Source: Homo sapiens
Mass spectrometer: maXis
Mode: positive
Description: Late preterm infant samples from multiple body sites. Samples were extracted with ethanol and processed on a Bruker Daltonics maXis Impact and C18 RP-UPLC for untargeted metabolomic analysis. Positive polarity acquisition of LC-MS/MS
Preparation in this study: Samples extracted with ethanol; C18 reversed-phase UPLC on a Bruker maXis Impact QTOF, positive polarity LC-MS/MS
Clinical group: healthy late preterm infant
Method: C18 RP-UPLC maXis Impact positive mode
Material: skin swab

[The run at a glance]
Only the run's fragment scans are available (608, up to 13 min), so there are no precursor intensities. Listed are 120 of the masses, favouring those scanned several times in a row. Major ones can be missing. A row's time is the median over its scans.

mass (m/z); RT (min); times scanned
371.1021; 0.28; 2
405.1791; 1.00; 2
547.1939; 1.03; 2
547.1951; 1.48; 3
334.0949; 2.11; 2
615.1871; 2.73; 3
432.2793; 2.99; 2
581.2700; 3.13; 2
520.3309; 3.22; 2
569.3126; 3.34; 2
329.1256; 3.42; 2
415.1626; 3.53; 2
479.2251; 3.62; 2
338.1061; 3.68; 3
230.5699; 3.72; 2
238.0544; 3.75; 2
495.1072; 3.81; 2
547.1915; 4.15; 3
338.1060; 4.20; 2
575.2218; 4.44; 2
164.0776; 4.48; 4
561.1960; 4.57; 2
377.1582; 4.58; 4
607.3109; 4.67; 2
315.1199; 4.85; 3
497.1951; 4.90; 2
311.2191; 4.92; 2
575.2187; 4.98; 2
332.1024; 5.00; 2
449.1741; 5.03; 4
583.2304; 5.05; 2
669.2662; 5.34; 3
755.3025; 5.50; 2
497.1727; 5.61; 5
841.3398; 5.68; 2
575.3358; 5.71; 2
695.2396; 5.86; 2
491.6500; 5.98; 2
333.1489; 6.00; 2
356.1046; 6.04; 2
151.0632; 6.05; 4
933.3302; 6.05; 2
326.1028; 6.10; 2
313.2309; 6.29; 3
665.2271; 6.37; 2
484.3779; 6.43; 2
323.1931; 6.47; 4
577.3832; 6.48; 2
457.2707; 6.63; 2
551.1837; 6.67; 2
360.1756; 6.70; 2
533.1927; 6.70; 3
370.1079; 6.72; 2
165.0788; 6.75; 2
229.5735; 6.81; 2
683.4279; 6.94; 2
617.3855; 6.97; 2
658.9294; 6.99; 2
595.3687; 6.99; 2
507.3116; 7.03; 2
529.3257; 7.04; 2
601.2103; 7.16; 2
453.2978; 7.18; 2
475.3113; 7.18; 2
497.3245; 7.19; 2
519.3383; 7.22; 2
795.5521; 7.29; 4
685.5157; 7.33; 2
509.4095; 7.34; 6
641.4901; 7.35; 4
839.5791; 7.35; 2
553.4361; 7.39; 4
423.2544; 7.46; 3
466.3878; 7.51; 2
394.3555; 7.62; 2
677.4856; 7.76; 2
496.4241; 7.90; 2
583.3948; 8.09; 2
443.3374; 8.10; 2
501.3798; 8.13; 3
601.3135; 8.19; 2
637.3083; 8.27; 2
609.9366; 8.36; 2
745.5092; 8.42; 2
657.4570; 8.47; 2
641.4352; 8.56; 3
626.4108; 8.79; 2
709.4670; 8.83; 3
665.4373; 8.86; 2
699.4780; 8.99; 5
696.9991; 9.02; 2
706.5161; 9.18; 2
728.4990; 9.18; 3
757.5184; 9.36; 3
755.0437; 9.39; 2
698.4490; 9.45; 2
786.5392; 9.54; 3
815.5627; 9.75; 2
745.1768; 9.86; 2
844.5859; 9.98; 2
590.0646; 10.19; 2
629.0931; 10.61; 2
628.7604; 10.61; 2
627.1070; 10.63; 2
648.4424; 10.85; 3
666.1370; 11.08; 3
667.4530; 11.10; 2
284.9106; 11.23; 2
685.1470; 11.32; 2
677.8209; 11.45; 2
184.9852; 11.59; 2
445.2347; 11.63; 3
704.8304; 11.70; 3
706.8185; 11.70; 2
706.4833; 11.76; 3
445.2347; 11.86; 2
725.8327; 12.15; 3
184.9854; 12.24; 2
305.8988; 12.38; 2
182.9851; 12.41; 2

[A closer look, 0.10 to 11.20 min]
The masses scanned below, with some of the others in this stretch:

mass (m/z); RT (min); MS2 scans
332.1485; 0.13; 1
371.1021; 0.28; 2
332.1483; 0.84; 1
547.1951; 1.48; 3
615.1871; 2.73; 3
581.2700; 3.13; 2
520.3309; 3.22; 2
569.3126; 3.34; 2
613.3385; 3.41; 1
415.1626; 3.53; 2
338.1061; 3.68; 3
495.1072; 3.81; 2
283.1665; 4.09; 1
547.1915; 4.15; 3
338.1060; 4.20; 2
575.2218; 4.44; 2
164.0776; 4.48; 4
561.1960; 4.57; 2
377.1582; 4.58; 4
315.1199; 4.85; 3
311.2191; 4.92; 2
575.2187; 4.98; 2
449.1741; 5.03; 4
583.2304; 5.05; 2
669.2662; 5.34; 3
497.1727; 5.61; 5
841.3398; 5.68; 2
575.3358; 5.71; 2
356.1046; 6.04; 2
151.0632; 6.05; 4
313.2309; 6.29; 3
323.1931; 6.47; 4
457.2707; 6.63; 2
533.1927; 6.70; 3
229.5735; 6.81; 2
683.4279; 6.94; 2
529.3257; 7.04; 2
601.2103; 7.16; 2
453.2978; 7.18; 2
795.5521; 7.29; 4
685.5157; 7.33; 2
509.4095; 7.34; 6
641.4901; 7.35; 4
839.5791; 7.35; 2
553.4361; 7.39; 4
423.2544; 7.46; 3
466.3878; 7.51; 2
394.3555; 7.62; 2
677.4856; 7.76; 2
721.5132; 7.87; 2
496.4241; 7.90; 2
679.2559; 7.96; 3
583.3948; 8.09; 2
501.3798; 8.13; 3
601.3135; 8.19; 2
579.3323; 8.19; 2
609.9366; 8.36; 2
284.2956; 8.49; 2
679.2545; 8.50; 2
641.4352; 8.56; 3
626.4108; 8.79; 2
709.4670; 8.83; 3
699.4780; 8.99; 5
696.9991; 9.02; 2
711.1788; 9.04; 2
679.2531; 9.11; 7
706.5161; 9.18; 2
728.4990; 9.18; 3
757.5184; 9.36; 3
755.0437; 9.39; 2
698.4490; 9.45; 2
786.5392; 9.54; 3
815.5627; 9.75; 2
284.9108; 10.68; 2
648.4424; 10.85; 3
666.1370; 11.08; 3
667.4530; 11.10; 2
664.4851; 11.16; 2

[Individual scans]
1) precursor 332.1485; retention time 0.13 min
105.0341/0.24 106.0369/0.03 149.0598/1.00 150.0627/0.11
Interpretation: C18H18O5, seen as [M+NH4]+; assigned to Diethylene glycol dibenzoate, O=C(OCCOCCOC(=O)c1ccccc1)c1ccccc1. Estimated probability 0.97.
Chance of each structure for C18H18O5 [M+NH4]+:
  Diethylene glycol dibenzoate, O=C(OCCOCCOC(=O)c1ccccc1)c1ccccc1: 0.97
  something else: 0.03
Peak formulas, by exact mass:
  105.0341: C7H5O+ benzoyl
  149.0598: C9H9O2+ (piece *CCOC(=O)c1ccccc1)

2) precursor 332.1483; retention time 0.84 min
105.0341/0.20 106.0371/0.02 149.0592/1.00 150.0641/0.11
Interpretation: C18H18O5, seen as [M+NH4]+; assigned to Diethylene glycol dibenzoate, O=C(OCCOCCOC(=O)c1ccccc1)c1ccccc1. Estimated probability 0.97.
Chance of each structure for C18H18O5 [M+NH4]+:
  Diethylene glycol dibenzoate, O=C(OCCOCCOC(=O)c1ccccc1)c1ccccc1: 0.97
  something else: 0.03
Peak formulas, by exact mass:
  105.0341: C7H5O+ benzoyl
  149.0592: C9H9O2+ (piece *CCOC(=O)c1ccccc1)

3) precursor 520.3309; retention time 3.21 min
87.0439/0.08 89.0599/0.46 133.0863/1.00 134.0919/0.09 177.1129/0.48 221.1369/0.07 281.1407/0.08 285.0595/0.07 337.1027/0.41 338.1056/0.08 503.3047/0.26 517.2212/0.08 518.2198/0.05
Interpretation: C22H46O12, seen as [M+NH4]+; assigned to undecaethylene glycol, OCCOCCOCCOCCOCCOCCOCCOCCOCCOCCOCCO. Estimated probability 0.95.
Chance of each structure for C22H46O12 [M+NH4]+:
  undecaethylene glycol, OCCOCCOCCOCCOCCOCCOCCOCCOCCOCCOCCO: 0.95
  something else: 0.05
Peak formulas, by exact mass:
  87.0439: C4H7O2+
  89.0599: C4H9O2+ (piece *CCOCCO)
  133.0863: C6H13O3+ (piece *CCOCCOCCO)
  177.1129: C8H17O4+ (piece *CCOCCOCCOCCO)
  221.1369: C10H21O5+ (piece *CCOCCOCCOCCOCCO)
  281.1407: C15H21O5+
  503.3047: C22H47O12+ (loss of NH3)

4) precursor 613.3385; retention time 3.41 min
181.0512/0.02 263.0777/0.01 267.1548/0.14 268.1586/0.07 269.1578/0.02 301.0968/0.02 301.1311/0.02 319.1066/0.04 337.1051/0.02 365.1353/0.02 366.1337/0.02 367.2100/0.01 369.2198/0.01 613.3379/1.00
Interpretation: C26H54O14, seen as [M+Na]+; assigned to HO-PEG13-OH, OCCOCCOCCOCCOCCOCCOCCOCCOCCOCCOCCOCCOCCO. Another ion of the same compound would help confirm this. Estimated probability 0.91.
Peak formulas, by exact mass:
  181.0512: C9H9O4+
  263.0777: C10H15O8+
  301.1311: C14H21O7+
  613.3379: C26H54NaO14+ precursor

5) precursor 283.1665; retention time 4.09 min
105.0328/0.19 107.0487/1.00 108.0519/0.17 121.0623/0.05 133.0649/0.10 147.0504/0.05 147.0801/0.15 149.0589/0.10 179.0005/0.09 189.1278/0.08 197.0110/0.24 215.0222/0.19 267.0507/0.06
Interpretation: Composition C19H23O2+; not identified further. Estimated probability 1.00.
Chance of each structure for C19H24O3 [M+H-H2O]+:
  Centrolobol, Oc1ccc(CCCCC(O)CCc2ccc(O)cc2)cc1: 0.10
  something else: 0.90
Peak formulas, by exact mass:
  105.0328: C7H5O+
  107.0487: C7H7O+
  133.0649: C9H9O+
  147.0801: C10H11O+
  149.0589: C9H9O2+
  189.1278: C13H17O+ (loss of C6H6O)

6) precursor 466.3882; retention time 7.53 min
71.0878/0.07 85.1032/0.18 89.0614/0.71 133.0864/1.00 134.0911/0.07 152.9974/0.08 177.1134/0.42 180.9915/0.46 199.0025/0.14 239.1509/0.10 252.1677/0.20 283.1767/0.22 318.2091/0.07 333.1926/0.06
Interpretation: By mass alone: 89.0614 C4H9O2+, 85.1032 C6H13+. Often a marker: 89.0614 (polyethylene glycol unit); isomers are possible.

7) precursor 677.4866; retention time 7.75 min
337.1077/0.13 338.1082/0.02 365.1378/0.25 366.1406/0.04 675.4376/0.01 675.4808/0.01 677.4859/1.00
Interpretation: Best ion formula, uncertain: C34H70NaO11+. Another ion of the same compound would help confirm this.

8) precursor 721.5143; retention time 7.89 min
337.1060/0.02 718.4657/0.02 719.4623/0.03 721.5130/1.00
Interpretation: Best ion formula, uncertain: C36H74NaO12+. Another ion of the same compound would help confirm this.

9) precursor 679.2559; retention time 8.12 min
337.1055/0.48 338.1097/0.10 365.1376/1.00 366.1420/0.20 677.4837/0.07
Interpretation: Ranked ion formulas (unconfirmed): C33H43O15+ 0.12.

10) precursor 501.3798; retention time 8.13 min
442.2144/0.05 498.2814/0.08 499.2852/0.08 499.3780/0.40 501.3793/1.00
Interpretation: Best ion formula, uncertain: C26H54NaO7+. Another ion of the same compound would help confirm this.

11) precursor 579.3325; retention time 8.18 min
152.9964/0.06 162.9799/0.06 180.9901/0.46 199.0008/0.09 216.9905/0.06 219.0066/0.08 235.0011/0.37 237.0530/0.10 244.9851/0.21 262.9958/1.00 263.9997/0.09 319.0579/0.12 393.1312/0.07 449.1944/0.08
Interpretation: C28H52O10P+; most likely C28H51O10P as [M+H]+. No structure assigned. This scan alone may not settle the call. Estimated probability 0.73.
Chance of each structure for C28H51O10P [M+H]+:
  CCCCOC(=O)CC(C(=O)OCCCC)P(=O)(OCCCC)C(CC(=O)OCCCC)C(=O)OCCCC (in silico): 0.13
  something else: 0.87
Peak formulas, by exact mass:
  152.9964: C3H6O5P+
  162.9799: C4H4O5P+
  180.9901: C4H6O6P+
  216.9905: C7H6O6P+
  244.9851: C8H6O7P+
  393.1312: C16H26O9P+
  449.1944: C20H34O9P+

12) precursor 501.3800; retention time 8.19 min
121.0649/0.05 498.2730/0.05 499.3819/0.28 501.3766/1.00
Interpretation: Best ion formula, uncertain: C26H54NaO7+. Another ion of the same compound would help confirm this.

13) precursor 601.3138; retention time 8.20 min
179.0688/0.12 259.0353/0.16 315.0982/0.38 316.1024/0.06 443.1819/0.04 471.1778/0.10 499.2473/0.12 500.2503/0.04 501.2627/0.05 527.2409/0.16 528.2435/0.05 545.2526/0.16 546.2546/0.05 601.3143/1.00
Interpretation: Appears at about the same time as scan 11, and together they fit one molecule, C28H51O10P, as [M+H]+ there and [M+Na]+ here. So this ion is probably C28H51NaO10P+.
Peak formulas, by exact mass:
  443.1819: C19H33NaO8P+
  471.1778: C20H33NaO9P+
  527.2409: C24H41NaO9P+ (loss of C4H10O)
  545.2526: C24H43NaO10P+ (loss of C4H8)
  601.3143: C28H51NaO10P+ precursor

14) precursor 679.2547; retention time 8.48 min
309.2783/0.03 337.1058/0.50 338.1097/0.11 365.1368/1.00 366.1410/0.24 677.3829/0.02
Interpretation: Ranked ion formulas (unconfirmed): C40H39O10+ 0.18.

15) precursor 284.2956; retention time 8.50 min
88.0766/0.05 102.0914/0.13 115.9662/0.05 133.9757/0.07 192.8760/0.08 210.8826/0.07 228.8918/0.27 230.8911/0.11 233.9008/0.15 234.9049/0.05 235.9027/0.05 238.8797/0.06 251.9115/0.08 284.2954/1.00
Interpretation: Likely inorganic or metal-containing ion. Estimated probability 0.80.

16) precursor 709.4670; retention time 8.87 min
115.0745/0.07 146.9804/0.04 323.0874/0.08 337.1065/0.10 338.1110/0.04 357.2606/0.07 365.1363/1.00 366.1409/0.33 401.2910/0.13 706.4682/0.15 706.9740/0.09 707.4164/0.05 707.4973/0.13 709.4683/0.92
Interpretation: Ranked ion formulas (unconfirmed): C43H65O8+ 0.09.

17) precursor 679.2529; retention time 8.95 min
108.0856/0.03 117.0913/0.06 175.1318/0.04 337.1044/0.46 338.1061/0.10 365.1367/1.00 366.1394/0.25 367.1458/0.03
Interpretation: Ranked ion formulas (unconfirmed): C40H39O10+ 0.11.

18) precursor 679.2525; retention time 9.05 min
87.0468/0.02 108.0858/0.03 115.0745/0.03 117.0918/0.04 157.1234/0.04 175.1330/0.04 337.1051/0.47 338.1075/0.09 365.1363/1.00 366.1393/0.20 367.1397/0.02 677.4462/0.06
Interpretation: Ranked ion formulas (unconfirmed): C40H39O10+ 0.15.

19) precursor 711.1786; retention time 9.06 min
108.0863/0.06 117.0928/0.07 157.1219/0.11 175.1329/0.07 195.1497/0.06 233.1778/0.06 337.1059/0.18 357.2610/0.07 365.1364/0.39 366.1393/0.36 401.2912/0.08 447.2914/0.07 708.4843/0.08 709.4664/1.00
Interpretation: By mass alone: 117.0928 C6H13O2+.

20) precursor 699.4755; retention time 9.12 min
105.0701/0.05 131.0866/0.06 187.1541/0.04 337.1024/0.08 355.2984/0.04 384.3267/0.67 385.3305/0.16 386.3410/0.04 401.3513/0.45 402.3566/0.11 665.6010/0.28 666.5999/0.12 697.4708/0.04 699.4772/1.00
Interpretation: Tentatively the lipid PC 30:4 (C38H68NO8P, [M+H]+). What was isolated is the M+1 isotope of that ion. Estimated probability 0.56.

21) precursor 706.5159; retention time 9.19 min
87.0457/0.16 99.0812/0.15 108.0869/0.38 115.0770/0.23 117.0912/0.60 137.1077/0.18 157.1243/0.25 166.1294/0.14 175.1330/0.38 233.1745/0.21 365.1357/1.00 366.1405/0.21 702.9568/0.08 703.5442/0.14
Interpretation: Best ion formula, uncertain: C41H73NO6P+. Another ion of the same compound would help confirm this.

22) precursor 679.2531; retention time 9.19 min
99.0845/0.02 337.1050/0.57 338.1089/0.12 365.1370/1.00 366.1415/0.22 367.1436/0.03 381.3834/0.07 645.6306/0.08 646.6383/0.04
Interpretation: Ranked ion formulas (unconfirmed): C40H39O10+ 0.36.

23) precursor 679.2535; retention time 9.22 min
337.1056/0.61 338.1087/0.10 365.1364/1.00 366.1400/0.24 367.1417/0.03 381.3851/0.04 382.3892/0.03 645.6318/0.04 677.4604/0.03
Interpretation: Ranked ion formulas (unconfirmed): C40H39O10+ 0.32.

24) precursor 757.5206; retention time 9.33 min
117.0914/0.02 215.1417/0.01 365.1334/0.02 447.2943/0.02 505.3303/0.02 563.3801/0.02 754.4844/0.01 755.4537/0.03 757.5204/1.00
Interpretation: Best ion formula, uncertain: C42H75N2NaO6P+. Another ion of the same compound would help confirm this.

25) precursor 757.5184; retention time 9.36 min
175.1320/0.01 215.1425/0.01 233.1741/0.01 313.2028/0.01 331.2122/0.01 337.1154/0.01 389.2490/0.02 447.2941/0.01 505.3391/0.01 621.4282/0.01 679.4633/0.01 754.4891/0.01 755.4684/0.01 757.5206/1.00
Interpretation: Best ion formula, uncertain: C42H75N2NaO6P+. Another ion of the same compound would help confirm this. Estimated probability 0.70.
Peak formulas, by exact mass:
  175.1320: C9H19O3+
  757.5206: C42H75N2NaO6P+ precursor

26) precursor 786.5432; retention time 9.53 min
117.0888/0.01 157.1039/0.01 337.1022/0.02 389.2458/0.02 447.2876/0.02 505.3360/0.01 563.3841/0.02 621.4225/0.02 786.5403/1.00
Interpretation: Best ion formula, uncertain: C44H78NNaO7P+. Another ion of the same compound would help confirm this. Estimated probability 0.69.

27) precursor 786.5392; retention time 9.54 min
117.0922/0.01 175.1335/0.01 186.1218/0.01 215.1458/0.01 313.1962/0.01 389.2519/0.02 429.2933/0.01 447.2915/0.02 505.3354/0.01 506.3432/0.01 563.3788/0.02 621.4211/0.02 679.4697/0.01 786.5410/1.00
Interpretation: Best ion formula, uncertain: C44H78NNaO7P+. Another ion of the same compound would help confirm this. Estimated probability 0.74.
Peak formulas, by exact mass:
  117.0922: C6H13O2+
  175.1335: C9H19O3+
  215.1458: C15H19O+
  786.5410: C44H78NNaO7P+ precursor

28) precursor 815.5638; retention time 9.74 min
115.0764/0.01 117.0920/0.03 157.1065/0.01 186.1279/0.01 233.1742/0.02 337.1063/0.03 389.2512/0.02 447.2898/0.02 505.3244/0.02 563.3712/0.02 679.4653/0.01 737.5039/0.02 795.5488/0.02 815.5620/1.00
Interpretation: Best ion formula, uncertain: C46H81NaO8P+. Another ion of the same compound would help confirm this. Estimated probability 0.57.
Peak formulas, by exact mass:
  115.0764: C6H11O2+
  117.0920: C6H13O2+
  233.1742: C12H25O4+
  815.5620: C46H81NaO8P+ precursor

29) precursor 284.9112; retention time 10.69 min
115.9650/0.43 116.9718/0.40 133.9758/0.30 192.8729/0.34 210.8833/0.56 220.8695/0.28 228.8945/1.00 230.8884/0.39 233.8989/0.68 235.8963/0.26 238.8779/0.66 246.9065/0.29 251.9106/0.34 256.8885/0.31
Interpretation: Likely inorganic or metal-containing ion. Estimated probability 0.80.

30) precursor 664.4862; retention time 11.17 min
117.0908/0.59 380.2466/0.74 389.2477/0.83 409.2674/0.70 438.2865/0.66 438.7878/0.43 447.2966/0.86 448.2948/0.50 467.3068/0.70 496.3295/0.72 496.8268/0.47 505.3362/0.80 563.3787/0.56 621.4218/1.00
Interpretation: Best ion formula, uncertain: C35H71NO8P+. Another ion of the same compound would help confirm this. Much of the strong signal is not assigned to this ion.

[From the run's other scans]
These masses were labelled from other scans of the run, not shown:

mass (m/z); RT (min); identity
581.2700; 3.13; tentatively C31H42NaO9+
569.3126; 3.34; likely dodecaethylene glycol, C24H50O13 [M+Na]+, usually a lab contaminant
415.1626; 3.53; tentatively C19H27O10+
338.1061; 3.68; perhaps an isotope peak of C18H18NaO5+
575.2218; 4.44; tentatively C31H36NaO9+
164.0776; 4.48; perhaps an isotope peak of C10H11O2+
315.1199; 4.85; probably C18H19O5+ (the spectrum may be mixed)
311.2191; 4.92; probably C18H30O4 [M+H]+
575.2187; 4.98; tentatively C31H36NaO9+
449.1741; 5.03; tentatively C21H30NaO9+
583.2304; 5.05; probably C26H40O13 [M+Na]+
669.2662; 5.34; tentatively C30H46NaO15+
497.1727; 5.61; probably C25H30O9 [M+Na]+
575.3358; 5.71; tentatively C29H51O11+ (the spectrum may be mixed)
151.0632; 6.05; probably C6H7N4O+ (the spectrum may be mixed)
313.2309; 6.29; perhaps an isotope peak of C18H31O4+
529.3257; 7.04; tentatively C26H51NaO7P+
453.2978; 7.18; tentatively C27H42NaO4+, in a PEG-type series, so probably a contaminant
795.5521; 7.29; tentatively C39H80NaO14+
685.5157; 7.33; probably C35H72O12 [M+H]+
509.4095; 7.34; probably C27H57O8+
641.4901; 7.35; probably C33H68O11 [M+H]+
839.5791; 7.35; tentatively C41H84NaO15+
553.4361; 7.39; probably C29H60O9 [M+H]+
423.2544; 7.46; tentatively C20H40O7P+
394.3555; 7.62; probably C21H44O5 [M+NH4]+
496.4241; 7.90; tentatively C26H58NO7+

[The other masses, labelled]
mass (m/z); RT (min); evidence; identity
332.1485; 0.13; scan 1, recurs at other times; Diethylene glycol dibenzoate, C18H18O5 [M+NH4]+, usually a lab contaminant (perhaps background, or a peak's tail)
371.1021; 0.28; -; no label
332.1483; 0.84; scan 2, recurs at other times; Diethylene glycol dibenzoate, C18H18O5 [M+NH4]+, usually a lab contaminant (perhaps background, or a peak's tail)
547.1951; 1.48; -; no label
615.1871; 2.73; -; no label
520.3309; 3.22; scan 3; undecaethylene glycol, C22H46O12 [M+NH4]+, usually a lab contaminant
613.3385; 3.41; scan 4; likely HO-PEG13-OH, C26H54O14 [M+Na]+, usually a lab contaminant
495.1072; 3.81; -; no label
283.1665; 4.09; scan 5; C19H23O2+
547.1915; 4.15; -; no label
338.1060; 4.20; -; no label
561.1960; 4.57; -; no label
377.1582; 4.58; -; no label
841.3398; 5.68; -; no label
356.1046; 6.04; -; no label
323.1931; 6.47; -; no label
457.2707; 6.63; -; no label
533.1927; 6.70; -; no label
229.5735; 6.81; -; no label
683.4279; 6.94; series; probably an ethoxylated polymer, in a series with steps of C2H4O
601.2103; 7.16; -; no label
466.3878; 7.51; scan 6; no label
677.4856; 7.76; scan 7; tentatively C34H70NaO11+
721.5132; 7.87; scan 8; tentatively C36H74NaO12+
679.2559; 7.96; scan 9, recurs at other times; no label (perhaps background, or a peak's tail)
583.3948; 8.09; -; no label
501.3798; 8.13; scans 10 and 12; tentatively C26H54NaO7+
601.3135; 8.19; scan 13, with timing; probably [M+Na]+ of the molecule that gives 579.3323 (C28H51O10P)
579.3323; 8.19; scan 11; probably C28H51O10P [M+H]+
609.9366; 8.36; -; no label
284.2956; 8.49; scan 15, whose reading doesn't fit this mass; no label
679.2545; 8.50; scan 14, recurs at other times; no label (perhaps background, or a peak's tail)
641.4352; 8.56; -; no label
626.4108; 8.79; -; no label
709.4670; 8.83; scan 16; no label
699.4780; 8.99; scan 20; perhaps an isotope peak of C38H69NO8P+
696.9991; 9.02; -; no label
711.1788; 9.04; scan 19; no label
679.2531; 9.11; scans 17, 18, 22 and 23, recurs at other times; no label (perhaps background, or a peak's tail)
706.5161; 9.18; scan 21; tentatively C41H73NO6P+
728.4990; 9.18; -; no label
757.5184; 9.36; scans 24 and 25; tentatively C42H75N2NaO6P+
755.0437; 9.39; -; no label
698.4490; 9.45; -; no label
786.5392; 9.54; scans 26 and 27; tentatively C44H78NNaO7P+
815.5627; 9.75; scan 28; tentatively C46H81NaO8P+
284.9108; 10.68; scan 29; probably an inorganic or metal-containing ion
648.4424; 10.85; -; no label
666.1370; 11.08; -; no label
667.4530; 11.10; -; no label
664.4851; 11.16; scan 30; tentatively C35H71NO8P+ (the spectrum may be mixed)

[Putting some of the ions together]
- At 8.19 min, 2 masses probably come from one molecule, C28H51O10P: 579.3323 [M+H]+ and 601.3135 [M+Na]+.